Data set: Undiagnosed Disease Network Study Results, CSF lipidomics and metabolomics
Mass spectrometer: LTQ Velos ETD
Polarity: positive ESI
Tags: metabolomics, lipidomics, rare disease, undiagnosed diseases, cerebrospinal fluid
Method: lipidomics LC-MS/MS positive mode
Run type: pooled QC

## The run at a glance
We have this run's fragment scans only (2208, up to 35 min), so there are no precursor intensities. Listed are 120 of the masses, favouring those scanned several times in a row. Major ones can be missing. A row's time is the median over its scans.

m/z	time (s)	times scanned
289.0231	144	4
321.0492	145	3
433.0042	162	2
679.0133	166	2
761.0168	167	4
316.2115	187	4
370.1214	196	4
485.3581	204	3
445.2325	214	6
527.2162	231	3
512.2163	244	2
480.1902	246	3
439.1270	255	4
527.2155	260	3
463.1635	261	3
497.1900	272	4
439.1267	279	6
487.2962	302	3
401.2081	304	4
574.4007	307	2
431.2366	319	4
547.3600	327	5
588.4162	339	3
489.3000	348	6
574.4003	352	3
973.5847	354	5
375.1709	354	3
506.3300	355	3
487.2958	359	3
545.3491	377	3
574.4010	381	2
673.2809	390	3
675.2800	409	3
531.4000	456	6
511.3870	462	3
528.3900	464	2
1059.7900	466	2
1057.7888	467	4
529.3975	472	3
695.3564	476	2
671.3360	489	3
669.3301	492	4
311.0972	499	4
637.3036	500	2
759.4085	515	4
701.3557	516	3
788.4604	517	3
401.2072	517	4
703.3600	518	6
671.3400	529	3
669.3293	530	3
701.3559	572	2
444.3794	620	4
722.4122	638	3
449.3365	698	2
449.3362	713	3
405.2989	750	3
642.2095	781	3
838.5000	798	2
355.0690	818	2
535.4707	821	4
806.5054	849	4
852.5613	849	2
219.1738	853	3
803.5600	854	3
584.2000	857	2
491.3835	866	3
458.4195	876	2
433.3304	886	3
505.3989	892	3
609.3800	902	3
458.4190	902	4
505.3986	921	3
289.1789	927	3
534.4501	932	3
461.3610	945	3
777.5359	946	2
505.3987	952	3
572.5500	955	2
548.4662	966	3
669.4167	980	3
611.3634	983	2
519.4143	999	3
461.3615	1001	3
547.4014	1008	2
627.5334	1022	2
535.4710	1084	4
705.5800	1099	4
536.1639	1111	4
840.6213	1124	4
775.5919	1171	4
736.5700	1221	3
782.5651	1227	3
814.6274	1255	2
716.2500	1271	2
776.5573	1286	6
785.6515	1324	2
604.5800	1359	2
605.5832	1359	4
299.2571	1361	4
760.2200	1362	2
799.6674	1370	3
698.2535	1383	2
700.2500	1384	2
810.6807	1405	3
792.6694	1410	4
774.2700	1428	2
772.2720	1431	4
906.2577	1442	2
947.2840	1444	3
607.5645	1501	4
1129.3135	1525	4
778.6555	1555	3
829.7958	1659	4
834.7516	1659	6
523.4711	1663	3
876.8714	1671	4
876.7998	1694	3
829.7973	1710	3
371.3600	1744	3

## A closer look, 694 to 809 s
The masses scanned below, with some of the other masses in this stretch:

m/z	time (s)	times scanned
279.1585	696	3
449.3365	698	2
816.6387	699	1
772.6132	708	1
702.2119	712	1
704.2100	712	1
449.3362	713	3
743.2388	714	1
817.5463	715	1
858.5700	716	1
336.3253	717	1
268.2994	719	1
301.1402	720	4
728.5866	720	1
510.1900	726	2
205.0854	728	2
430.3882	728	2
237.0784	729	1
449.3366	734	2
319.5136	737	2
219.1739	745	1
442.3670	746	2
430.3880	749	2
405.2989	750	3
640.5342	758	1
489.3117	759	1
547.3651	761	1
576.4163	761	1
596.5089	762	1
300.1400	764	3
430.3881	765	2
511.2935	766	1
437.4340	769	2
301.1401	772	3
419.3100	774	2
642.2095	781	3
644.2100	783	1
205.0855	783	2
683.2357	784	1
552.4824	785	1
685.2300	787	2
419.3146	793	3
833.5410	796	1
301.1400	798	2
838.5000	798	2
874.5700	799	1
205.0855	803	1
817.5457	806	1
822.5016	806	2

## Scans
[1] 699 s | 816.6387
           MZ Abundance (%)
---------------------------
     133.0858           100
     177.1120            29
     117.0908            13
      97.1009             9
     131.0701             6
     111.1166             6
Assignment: Likely formula C42H86O13 ([M+NH4]+, ion C42H90NO13+). (p = 0.93). Likely class: Organooxygen compounds.
Candidates for C42H86O13 [M+NH4]+, with the chance of each: CCCCCCCCCCCCCCCCCCOCCOCCOCCOCCOCCOCCOCCOCCOCCOCCOCCOCCO: 0.49; something else: 0.51
Peak assignments: 97.1009 C7H13+; 111.1166 C8H15+; 117.0908 C6H13O2+; 131.0701 C6H11O3+; 133.0858 C6H13O3+; 177.1120 C8H17O4+

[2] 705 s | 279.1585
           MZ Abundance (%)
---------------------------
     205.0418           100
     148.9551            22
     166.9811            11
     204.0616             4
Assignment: Ion formula probably C16H23O4+. Much of the strong signal is not assigned to this ion.

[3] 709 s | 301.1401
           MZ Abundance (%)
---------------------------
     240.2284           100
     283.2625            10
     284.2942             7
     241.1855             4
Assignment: Ion formula C16H22NaO4+; adduct and structure open. A better scan would help confirm this.

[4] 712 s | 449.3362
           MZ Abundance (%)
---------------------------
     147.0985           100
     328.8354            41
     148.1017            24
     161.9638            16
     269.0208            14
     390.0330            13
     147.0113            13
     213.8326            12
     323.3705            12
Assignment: Ion formula probably C26H45N2O4+. A better scan would help confirm this. Much of the strong signal is not assigned to this ion.

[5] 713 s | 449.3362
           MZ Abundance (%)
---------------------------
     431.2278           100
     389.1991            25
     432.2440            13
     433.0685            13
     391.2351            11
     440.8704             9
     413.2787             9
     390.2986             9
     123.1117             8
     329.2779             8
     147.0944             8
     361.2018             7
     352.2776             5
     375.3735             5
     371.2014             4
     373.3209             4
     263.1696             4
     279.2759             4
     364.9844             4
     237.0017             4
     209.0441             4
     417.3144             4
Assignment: Ion formula probably C26H45N2O4+. A better scan would help confirm this. Much of the strong signal is not assigned to this ion.

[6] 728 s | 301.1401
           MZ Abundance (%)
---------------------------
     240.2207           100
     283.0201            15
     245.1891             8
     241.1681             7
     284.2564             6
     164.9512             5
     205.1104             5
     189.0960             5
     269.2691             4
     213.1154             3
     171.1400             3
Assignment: Ion formula probably C16H22NaO4+. A better scan would help confirm this.

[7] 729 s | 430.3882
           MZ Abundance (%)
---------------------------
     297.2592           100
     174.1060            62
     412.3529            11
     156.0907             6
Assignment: Ion formula probably C25H52NO4+. Much of the strong signal is not assigned to this ion.

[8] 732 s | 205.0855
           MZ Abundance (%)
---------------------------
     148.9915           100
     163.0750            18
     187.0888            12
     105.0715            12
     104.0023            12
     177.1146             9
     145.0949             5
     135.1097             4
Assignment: Ion formula probably C12H13O3+. A better scan would help confirm this. Much of the strong signal is not assigned to this ion.

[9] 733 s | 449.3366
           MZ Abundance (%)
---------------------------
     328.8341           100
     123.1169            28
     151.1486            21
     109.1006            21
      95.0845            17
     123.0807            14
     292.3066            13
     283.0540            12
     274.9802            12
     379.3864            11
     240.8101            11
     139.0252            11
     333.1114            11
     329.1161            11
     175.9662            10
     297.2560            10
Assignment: By mass alone: 151.1486 C11H19+, 123.1169 C9H15+, 123.0807 C8H11O+, 109.1006 C8H13+.

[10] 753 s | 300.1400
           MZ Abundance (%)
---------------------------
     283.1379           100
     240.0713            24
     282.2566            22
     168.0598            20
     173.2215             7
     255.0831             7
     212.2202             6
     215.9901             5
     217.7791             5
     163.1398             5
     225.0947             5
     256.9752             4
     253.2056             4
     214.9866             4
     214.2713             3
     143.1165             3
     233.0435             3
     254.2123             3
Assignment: Formula candidates: C18H22NOS+ 0.11.

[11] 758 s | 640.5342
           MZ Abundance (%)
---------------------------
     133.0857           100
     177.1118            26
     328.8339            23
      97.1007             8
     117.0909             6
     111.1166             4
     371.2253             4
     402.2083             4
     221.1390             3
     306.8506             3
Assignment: Tentatively CCCCCCCCCCCCCCCCCCOCCOCCOCCOCCOCCOCCOCCOCCO or a related isomer (C34H70O9, [M+NH4]+). (p = 0.64). Likely class: Organooxygen compounds.
Peak assignments: 97.1007 C7H13+; 117.0909 C6H13O2+

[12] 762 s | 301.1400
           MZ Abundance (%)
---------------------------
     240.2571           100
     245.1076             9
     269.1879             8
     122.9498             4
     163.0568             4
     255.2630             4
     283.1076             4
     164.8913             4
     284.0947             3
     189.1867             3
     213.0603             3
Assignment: Ion formula C16H22NaO4+; adduct and structure open. Another ion of the same compound would help confirm this.

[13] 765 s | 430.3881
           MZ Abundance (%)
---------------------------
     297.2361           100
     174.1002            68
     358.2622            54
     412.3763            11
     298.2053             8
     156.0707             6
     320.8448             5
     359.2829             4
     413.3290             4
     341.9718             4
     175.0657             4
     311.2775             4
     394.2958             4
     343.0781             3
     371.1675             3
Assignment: Ion formula probably C25H52NO4+. Much of the strong signal is not assigned to this ion.

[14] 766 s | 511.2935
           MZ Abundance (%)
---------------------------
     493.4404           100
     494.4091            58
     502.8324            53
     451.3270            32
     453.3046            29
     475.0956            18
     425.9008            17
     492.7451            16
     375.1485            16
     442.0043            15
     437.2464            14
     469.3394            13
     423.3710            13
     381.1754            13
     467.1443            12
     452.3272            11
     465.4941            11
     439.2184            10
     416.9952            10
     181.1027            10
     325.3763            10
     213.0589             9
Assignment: Ion formula C29H45NaO4P+; adduct and structure open. Another ion of the same compound would help confirm this.

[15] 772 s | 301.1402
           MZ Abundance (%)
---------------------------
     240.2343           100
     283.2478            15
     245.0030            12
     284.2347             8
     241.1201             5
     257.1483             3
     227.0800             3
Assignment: Ion formula probably C16H22NaO4+. Another ion of the same compound would help confirm this.

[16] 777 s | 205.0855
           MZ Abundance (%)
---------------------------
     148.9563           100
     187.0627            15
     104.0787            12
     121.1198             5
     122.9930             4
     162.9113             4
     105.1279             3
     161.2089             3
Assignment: Ion formula probably C12H13O3+. A better scan would help confirm this. Much of the strong signal is not assigned to this ion.

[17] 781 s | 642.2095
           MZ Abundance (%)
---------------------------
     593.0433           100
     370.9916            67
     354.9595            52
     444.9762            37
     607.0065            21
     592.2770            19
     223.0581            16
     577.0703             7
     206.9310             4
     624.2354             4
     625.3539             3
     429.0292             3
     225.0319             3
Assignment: Reads as siloxane background ion. A better scan would help confirm this. (p = 0.93)

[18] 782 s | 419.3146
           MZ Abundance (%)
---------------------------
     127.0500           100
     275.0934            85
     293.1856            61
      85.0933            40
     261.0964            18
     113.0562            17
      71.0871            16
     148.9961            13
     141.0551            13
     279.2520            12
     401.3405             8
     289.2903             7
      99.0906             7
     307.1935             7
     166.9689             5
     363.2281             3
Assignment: Ion formula C26H43O4+; adduct and structure open. A better scan would help confirm this. Much of the strong signal is not assigned to this ion.

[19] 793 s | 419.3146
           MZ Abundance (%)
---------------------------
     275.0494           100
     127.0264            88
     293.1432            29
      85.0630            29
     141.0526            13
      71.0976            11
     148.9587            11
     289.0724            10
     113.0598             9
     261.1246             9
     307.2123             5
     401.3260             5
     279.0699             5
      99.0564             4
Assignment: Ion formula C26H43O4+; adduct and structure open. A better scan would help confirm this. Much of the strong signal is not assigned to this ion.

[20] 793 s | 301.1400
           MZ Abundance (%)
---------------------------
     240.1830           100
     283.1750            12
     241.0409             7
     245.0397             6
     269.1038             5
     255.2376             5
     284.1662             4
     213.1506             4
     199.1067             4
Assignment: Ion formula C16H22NaO4+; adduct and structure open. Another ion of the same compound would help confirm this.

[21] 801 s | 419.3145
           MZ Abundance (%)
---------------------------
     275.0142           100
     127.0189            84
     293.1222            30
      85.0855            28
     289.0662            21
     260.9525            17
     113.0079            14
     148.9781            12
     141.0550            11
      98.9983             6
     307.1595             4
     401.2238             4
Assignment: Ion formula C26H43O4+; adduct and structure open. A better scan would help confirm this. Much of the strong signal is not assigned to this ion.

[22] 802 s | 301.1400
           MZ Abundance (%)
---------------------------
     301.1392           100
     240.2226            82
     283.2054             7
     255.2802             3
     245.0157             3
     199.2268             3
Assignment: Ion formula C16H22NaO4+; adduct and structure open. Another ion of the same compound would help confirm this.

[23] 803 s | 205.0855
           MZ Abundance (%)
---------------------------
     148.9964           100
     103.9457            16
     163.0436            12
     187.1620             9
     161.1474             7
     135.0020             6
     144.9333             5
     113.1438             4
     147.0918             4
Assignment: Ion formula probably C12H13O3+. A better scan would help confirm this. Much of the strong signal is not assigned to this ion.

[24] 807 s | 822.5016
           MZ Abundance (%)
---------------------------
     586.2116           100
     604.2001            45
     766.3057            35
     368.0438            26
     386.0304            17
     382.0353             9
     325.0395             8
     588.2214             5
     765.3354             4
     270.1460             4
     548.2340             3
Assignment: Ion formula probably C48H69N3NaO7+. A better scan would help confirm this. Much of the strong signal is not assigned to this ion.

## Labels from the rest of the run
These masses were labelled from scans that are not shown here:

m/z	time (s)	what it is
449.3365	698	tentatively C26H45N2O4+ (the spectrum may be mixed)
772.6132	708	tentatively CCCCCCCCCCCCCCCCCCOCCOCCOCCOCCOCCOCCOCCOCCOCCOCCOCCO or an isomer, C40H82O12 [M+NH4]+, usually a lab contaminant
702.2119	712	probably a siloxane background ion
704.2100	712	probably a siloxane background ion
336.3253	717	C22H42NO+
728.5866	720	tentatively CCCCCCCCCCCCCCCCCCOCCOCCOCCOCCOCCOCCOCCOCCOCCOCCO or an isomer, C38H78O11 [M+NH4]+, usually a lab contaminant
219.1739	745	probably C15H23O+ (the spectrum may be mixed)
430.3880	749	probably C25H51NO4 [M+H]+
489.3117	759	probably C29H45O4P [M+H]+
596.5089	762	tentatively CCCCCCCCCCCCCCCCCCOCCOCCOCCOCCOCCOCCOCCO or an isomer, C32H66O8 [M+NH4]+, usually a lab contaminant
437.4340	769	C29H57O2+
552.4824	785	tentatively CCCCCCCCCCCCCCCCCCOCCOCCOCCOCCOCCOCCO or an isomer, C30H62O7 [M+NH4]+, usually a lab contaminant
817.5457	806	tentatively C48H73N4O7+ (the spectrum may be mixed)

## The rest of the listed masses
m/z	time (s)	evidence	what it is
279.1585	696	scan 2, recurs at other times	tentatively C16H23O4+ (the spectrum may be mixed) (perhaps background, or a peak's tail)
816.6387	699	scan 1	probably C42H86O13 [M+NH4]+
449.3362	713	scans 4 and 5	tentatively C26H45N2O4+ (the spectrum may be mixed)
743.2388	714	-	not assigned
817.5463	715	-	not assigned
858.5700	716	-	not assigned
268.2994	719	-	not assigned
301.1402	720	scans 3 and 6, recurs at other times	probably C16H22NaO4+ (perhaps background, or a peak's tail)
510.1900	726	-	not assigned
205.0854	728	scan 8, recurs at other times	tentatively C12H13O3+ (the spectrum may be mixed) (perhaps background, or a peak's tail)
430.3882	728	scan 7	tentatively C25H52NO4+ (the spectrum may be mixed)
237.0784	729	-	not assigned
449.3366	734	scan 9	not assigned
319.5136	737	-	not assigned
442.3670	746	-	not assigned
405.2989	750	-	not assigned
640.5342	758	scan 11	tentatively CCCCCCCCCCCCCCCCCCOCCOCCOCCOCCOCCOCCOCCOCCO or an isomer, C34H70O9 [M+NH4]+, usually a lab contaminant
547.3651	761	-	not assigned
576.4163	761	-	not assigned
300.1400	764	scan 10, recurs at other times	not assigned (perhaps background, or a peak's tail)
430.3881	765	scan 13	tentatively C25H52NO4+ (the spectrum may be mixed)
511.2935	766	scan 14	probably C29H45NaO4P+
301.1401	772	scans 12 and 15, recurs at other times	probably C16H22NaO4+ (perhaps background, or a peak's tail)
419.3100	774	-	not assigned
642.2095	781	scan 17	probably a siloxane background ion
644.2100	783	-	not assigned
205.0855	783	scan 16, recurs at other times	tentatively C12H13O3+ (the spectrum may be mixed) (perhaps background, or a peak's tail)
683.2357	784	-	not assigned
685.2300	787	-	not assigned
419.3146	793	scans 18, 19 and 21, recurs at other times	probably C26H43O4+ (the spectrum may be mixed) (perhaps background, or a peak's tail)
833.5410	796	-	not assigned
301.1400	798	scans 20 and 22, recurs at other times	probably C16H22NaO4+ (perhaps background, or a peak's tail)
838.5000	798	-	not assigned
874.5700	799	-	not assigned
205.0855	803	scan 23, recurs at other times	tentatively C12H13O3+ (the spectrum may be mixed) (perhaps background, or a peak's tail)
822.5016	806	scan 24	tentatively C48H69N3NaO7+ (the spectrum may be mixed)